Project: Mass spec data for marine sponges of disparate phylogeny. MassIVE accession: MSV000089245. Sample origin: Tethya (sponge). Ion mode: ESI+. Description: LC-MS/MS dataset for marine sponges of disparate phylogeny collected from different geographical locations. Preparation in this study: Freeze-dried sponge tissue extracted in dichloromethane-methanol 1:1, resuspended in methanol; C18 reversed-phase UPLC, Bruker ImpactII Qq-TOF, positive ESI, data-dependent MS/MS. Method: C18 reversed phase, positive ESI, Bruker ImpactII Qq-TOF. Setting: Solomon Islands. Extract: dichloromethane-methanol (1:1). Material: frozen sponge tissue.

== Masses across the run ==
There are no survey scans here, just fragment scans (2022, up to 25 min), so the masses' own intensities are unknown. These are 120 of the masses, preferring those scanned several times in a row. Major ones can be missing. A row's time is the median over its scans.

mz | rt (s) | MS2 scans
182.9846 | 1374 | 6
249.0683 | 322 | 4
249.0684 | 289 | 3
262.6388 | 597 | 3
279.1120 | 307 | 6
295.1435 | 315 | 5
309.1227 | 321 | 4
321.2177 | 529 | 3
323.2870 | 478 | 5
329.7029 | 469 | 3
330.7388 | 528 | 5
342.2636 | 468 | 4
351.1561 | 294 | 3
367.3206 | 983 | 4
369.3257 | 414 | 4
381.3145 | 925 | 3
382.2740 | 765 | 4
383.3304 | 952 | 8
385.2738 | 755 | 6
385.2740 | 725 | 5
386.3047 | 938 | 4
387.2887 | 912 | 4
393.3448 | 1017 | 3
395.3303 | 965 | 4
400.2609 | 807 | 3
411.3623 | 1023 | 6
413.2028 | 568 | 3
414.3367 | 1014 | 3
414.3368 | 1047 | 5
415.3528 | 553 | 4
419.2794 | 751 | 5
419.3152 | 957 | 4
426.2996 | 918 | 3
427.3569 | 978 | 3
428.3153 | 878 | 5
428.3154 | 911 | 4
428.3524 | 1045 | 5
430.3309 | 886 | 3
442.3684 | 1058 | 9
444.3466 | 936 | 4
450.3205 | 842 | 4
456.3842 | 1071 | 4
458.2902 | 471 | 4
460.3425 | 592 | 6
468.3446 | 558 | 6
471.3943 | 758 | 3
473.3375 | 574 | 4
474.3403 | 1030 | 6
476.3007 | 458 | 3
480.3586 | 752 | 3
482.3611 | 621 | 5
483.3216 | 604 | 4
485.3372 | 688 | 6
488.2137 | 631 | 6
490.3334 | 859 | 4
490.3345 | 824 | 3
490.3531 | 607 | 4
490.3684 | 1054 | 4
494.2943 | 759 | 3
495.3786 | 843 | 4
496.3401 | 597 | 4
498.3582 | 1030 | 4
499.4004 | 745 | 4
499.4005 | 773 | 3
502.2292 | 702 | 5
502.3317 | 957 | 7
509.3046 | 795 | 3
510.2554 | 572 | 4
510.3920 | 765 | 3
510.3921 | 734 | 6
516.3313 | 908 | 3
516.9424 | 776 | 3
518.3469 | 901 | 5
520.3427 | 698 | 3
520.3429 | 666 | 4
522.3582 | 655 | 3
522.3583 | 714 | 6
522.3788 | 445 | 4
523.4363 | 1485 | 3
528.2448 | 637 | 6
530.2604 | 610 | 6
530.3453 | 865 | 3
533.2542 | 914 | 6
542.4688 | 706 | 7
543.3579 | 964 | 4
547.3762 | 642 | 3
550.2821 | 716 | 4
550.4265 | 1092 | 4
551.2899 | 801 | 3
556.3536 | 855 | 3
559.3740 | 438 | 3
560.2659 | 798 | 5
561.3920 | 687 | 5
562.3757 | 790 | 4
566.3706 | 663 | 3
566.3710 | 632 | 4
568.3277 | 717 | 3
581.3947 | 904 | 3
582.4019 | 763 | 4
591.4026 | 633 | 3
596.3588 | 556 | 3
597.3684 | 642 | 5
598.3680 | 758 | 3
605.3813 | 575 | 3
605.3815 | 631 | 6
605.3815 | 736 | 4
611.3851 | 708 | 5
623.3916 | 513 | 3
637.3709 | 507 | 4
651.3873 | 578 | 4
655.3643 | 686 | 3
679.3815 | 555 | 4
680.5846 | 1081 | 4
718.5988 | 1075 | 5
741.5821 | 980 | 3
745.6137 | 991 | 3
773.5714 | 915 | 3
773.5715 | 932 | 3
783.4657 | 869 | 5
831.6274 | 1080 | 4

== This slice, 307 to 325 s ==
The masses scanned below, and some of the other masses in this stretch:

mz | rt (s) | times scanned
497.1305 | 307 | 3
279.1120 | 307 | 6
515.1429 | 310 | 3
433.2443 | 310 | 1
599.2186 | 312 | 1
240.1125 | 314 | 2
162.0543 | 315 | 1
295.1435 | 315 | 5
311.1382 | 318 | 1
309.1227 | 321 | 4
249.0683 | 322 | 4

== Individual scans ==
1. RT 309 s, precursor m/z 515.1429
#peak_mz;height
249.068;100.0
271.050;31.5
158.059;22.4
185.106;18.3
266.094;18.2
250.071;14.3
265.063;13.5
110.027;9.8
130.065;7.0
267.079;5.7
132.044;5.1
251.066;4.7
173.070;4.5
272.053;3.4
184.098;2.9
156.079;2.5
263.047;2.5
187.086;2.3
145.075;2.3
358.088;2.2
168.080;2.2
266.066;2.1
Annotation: C17H25F2N4O12+ fits the precursor's mass; [M+H]+ of C17H24F2N4O12. Structure not assigned.
Assigned peaks: 185.106 = C12H13N2+; 173.070 = C10H9N2O+; 158.059 = C10H8NO+

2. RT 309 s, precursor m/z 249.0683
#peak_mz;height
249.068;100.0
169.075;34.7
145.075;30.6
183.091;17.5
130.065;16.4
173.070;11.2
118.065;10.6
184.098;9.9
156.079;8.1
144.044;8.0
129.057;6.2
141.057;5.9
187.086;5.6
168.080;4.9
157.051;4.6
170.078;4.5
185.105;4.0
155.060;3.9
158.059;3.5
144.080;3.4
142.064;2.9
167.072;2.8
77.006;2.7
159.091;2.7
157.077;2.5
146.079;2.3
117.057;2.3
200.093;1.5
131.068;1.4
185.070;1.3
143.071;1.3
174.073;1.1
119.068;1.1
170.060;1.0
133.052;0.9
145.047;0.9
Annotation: Likely formula C12H12N2O2S ([M+H]+, ion C12H13N2O2S+). (p = 0.82).
Ranked candidates for C12H12N2O2S [M+H]+: 7% O=S1(=O)CCNC=C1c1c[nH]c2ccccc12 (in silico); 4% O=S1(=O)C=C(c2c[nH]c3ccccc23)NCC1 (in silico); 89% something else
Assigned peaks: 249.068 = C12H13N2O2S+ precursor; 187.086 = C11H11N2O+ loss of CH2OS; 183.091 = C12H11N2+ loss of H2O2S; 173.070 = C10H9N2O+ loss of C2H4OS; 169.075 = C11H9N2+ loss of CH4O2S; 168.080 = C12H10N+ loss of H3NO2S; 159.091 = C10H11N2+ loss of C2H2O2S; 158.059 = C10H8NO+ loss of C2H5NOS; 155.060 = C10H7N2+ loss of C2H6O2S; 145.075 = C9H9N2+; 144.080 = C10H10N+; 144.044 = C9H6NO+; 142.064 = C10H8N+; 130.065 = C9H8N+; 118.065 = C8H8N+; 77.006 = C2H5OS+

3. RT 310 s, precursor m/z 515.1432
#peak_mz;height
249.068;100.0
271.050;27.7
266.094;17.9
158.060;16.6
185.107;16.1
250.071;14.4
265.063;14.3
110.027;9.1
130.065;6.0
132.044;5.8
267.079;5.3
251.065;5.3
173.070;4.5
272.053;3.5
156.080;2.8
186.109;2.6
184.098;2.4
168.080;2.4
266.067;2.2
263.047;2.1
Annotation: Level 4: C17H24F2N4O12 | [M+H]+.
Assigned peaks: 185.107 = C12H13N2+; 173.070 = C10H9N2O+; 158.060 = C10H8NO+

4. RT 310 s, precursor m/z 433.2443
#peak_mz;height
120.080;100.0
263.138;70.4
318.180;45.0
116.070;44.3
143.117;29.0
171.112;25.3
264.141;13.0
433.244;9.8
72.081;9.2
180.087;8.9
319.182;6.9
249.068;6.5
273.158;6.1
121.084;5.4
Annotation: Likely formula C22H32N4O5 ([M+H]+, ion C22H33N4O5+). (p = 0.97).
Ranked candidates for C22H32N4O5 [M+H]+: 9% CC(C)CC(NC(=O)CN)C(=O)NC(Cc1ccccc1)C(=O)N1CCCC1C(=O)O (in silico); 5% CCC(C)C(NC(=O)CN)C(=O)NC(Cc1ccccc1)C(=O)N1CCCC1C(=O)O (in silico); 86% something else
Assigned peaks: 433.244 = C22H33N4O5+ precursor; 318.180 = C17H24N3O3+; 273.158 = C16H21N2O2+; 263.138 = C14H19N2O3+; 180.087 = C6H14NO5+; 171.112 = C8H15N2O2+; 143.117 = C7H15N2O+; 120.080 = C8H10N+; 116.070 = C5H10NO2+; 72.081 = C4H10N+

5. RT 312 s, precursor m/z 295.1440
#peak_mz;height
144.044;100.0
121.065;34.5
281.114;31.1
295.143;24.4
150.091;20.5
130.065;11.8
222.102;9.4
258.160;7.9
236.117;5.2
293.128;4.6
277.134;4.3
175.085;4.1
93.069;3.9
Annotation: Likely formula C18H18N2O2 ([M+H]+, ion C18H19N2O2+). (p = 0.96). Likely class: Indoles and derivatives.
Assigned peaks: 295.143 = C18H19N2O2+ precursor; 277.134 = C18H17N2O+ loss of H2O; 175.085 = C10H11N2O+; 150.091 = C9H12NO+; 144.044 = C9H6NO+; 130.065 = C9H8N+; 121.065 = C8H9O+

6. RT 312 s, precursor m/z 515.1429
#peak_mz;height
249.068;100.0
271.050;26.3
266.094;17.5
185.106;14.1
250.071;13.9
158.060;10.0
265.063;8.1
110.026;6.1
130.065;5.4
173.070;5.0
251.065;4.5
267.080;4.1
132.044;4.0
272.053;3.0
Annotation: Formula only (level 4): C17H24F2N4O12, [M+H]+.
Assigned peaks: 185.106 = C12H13N2+; 173.070 = C10H9N2O+; 158.060 = C10H8NO+; 132.044 = C8H6NO+

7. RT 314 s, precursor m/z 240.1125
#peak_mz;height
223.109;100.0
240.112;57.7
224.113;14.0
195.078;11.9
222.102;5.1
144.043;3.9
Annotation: Likely formula C14H13N3O ([M+H]+, ion C14H14N3O+). (p = 0.86).
Assigned peaks: 240.112 = C14H14N3O+ precursor; 222.102 = C14H12N3+ loss of H2O

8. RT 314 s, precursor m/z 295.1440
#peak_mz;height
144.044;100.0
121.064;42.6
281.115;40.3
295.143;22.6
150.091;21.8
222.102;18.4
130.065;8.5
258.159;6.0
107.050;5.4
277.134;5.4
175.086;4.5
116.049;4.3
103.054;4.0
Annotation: Likely formula C18H18N2O2 ([M+H]+, ion C18H19N2O2+). (p = 0.96). Likely class: Indoles and derivatives.
Assigned peaks: 295.143 = C18H19N2O2+ precursor; 277.134 = C18H17N2O+ loss of H2O; 175.086 = C10H11N2O+; 150.091 = C9H12NO+; 144.044 = C9H6NO+; 130.065 = C9H8N+; 121.064 = C8H9O+; 116.049 = C8H6N+; 107.050 = C7H7O+; 103.054 = C8H7+

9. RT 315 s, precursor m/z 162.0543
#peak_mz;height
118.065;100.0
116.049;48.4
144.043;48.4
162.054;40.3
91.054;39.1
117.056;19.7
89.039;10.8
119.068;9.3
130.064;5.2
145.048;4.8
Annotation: [M+H]+, C9H7NO2, O=C(O)c1c[nH]c2ccccc12, Indole-3-carboxylic acid [level 2].
Assigned peaks: 162.054 = C9H8NO2+ precursor; 144.043 = C9H6NO+ loss of H2O; 118.065 = C8H8N+ loss of CO2; 116.049 = C8H6N+ loss of CH2O2; 91.054 = C7H7+ loss of C2HNO2; 89.039 = C7H5+ loss of C2H3NO2

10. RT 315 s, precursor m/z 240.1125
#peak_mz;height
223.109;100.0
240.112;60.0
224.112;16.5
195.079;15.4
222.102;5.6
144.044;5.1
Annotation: Likely formula C14H13N3O ([M+H]+, ion C14H14N3O+). (p = 0.86).
Assigned peaks: 240.112 = C14H14N3O+ precursor; 222.102 = C14H12N3+ loss of H2O; 144.044 = C9H6NO+ loss of C5H8N2

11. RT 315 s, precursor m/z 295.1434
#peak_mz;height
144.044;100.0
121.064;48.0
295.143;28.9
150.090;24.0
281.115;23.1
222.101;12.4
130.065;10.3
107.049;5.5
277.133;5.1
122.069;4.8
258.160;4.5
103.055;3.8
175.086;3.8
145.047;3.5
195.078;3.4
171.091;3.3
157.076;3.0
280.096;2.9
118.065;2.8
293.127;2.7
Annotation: Likely formula C18H18N2O2 ([M+H]+, ion C18H19N2O2+). (p = 0.97).
Assigned peaks: 295.143 = C18H19N2O2+ precursor; 277.133 = C18H17N2O+ loss of H2O; 150.090 = C9H12NO+; 144.044 = C9H6NO+; 130.065 = C9H8N+; 121.064 = C8H9O+; 107.049 = C7H7O+

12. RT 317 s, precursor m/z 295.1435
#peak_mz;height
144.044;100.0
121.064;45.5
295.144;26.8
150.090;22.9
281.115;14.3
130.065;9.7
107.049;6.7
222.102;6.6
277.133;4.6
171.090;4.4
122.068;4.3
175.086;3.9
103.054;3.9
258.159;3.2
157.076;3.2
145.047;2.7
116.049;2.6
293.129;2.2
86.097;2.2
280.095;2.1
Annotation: Likely formula C18H18N2O2 ([M+H]+, ion C18H19N2O2+). (p = 0.97).
Assigned peaks: 295.144 = C18H19N2O2+ precursor; 277.133 = C18H17N2O+ loss of H2O; 171.090 = C11H11N2+; 150.090 = C9H12NO+; 144.044 = C9H6NO+; 130.065 = C9H8N+; 121.064 = C8H9O+; 107.049 = C7H7O+

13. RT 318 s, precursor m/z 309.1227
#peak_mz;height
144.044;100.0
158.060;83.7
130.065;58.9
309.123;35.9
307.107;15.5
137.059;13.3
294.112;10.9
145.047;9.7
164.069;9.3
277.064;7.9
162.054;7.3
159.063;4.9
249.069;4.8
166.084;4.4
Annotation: Likely formula C18H16N2O3 ([M+H]+, ion C18H17N2O3+). (p = 0.91).
Assigned peaks: 309.123 = C18H17N2O3+ precursor; 162.054 = C9H8NO2+; 158.060 = C10H8NO+; 144.044 = C9H6NO+; 137.059 = C8H9O2+; 130.065 = C9H8N+

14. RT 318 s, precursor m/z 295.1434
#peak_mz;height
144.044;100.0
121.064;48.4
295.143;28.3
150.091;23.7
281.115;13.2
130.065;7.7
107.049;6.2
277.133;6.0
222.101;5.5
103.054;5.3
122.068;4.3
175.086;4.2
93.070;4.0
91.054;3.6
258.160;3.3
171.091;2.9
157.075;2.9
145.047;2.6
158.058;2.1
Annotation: Likely formula C18H18N2O2 ([M+H]+, ion C18H19N2O2+). (p = 0.97).
Assigned peaks: 295.143 = C18H19N2O2+ precursor; 277.133 = C18H17N2O+ loss of H2O; 175.086 = C10H11N2O+; 150.091 = C9H12NO+; 144.044 = C9H6NO+; 130.065 = C9H8N+; 121.064 = C8H9O+; 107.049 = C7H7O+; 103.054 = C8H7+; 93.070 = C7H9+

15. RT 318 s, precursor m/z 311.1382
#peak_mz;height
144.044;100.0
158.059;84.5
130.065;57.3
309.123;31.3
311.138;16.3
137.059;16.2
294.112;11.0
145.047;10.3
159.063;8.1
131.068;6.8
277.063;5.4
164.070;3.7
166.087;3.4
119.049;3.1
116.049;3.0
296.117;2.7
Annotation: Likely formula C18H18N2O3 ([M+H]+, ion C18H19N2O3+). (p = 0.98).
Ranked candidates for C18H18N2O3 [M+H]+: 5% O=C(CNCCc1ccc(O)c(O)c1)c1c[nH]c2ccccc12 (in silico); 5% N-[2-(3,4-dihydroxyphenyl)ethyl]-2-(1H-indol-3-yl)acetamide, O=C(Cc1c[nH]c2ccccc12)NCCc1ccc(O)c(O)c1 (in silico); 90% something else
Assigned peaks: 311.138 = C18H19N2O3+ precursor; 294.112 = C18H16NO3+ loss of NH3; 158.059 = C10H8NO+; 144.044 = C9H6NO+; 137.059 = C8H9O2+; 130.065 = C9H8N+

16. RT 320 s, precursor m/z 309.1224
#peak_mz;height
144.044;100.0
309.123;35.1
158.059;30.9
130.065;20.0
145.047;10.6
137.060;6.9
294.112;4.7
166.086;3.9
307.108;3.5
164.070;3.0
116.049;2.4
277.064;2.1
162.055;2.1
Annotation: Likely formula C18H16N2O3 ([M+H]+, ion C18H17N2O3+). (p = 0.92).
Assigned peaks: 309.123 = C18H17N2O3+ precursor; 158.059 = C10H8NO+; 144.044 = C9H6NO+; 137.060 = C8H9O2+; 130.065 = C9H8N+

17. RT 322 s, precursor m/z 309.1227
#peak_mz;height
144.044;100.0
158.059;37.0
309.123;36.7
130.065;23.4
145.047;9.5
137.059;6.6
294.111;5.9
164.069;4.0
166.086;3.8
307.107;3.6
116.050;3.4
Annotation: Likely formula C18H16N2O3 ([M+H]+, ion C18H17N2O3+). (p = 0.92).
Assigned peaks: 309.123 = C18H17N2O3+ precursor; 158.059 = C10H8NO+; 144.044 = C9H6NO+; 137.059 = C8H9O2+; 130.065 = C9H8N+

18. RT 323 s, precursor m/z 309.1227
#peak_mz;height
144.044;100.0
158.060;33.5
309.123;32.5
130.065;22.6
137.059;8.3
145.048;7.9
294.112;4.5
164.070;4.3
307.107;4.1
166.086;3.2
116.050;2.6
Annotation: Likely formula C18H16N2O3 ([M+H]+, ion C18H17N2O3+). (p = 0.92).
Assigned peaks: 309.123 = C18H17N2O3+ precursor; 164.070 = C9H10NO2+; 158.060 = C10H8NO+; 144.044 = C9H6NO+; 137.059 = C8H9O2+; 130.065 = C9H8N+

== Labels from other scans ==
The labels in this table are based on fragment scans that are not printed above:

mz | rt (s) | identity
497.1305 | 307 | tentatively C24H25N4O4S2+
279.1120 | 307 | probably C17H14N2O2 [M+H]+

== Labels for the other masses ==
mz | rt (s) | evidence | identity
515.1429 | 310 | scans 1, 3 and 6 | probably C17H24F2N4O12 [M+H]+
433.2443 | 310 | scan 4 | probably C22H32N4O5 [M+H]+
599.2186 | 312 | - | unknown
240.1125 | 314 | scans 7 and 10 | probably C14H13N3O [M+H]+
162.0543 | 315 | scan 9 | putatively Indole-3-carboxylic acid, C9H7NO2 [M+H]+
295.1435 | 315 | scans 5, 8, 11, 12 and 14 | probably C18H18N2O2 [M+H]+
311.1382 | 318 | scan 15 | probably C18H18N2O3 [M+H]+
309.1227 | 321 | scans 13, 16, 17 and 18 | probably C18H16N2O3 [M+H]+
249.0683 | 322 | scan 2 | probably C12H12N2O2S [M+H]+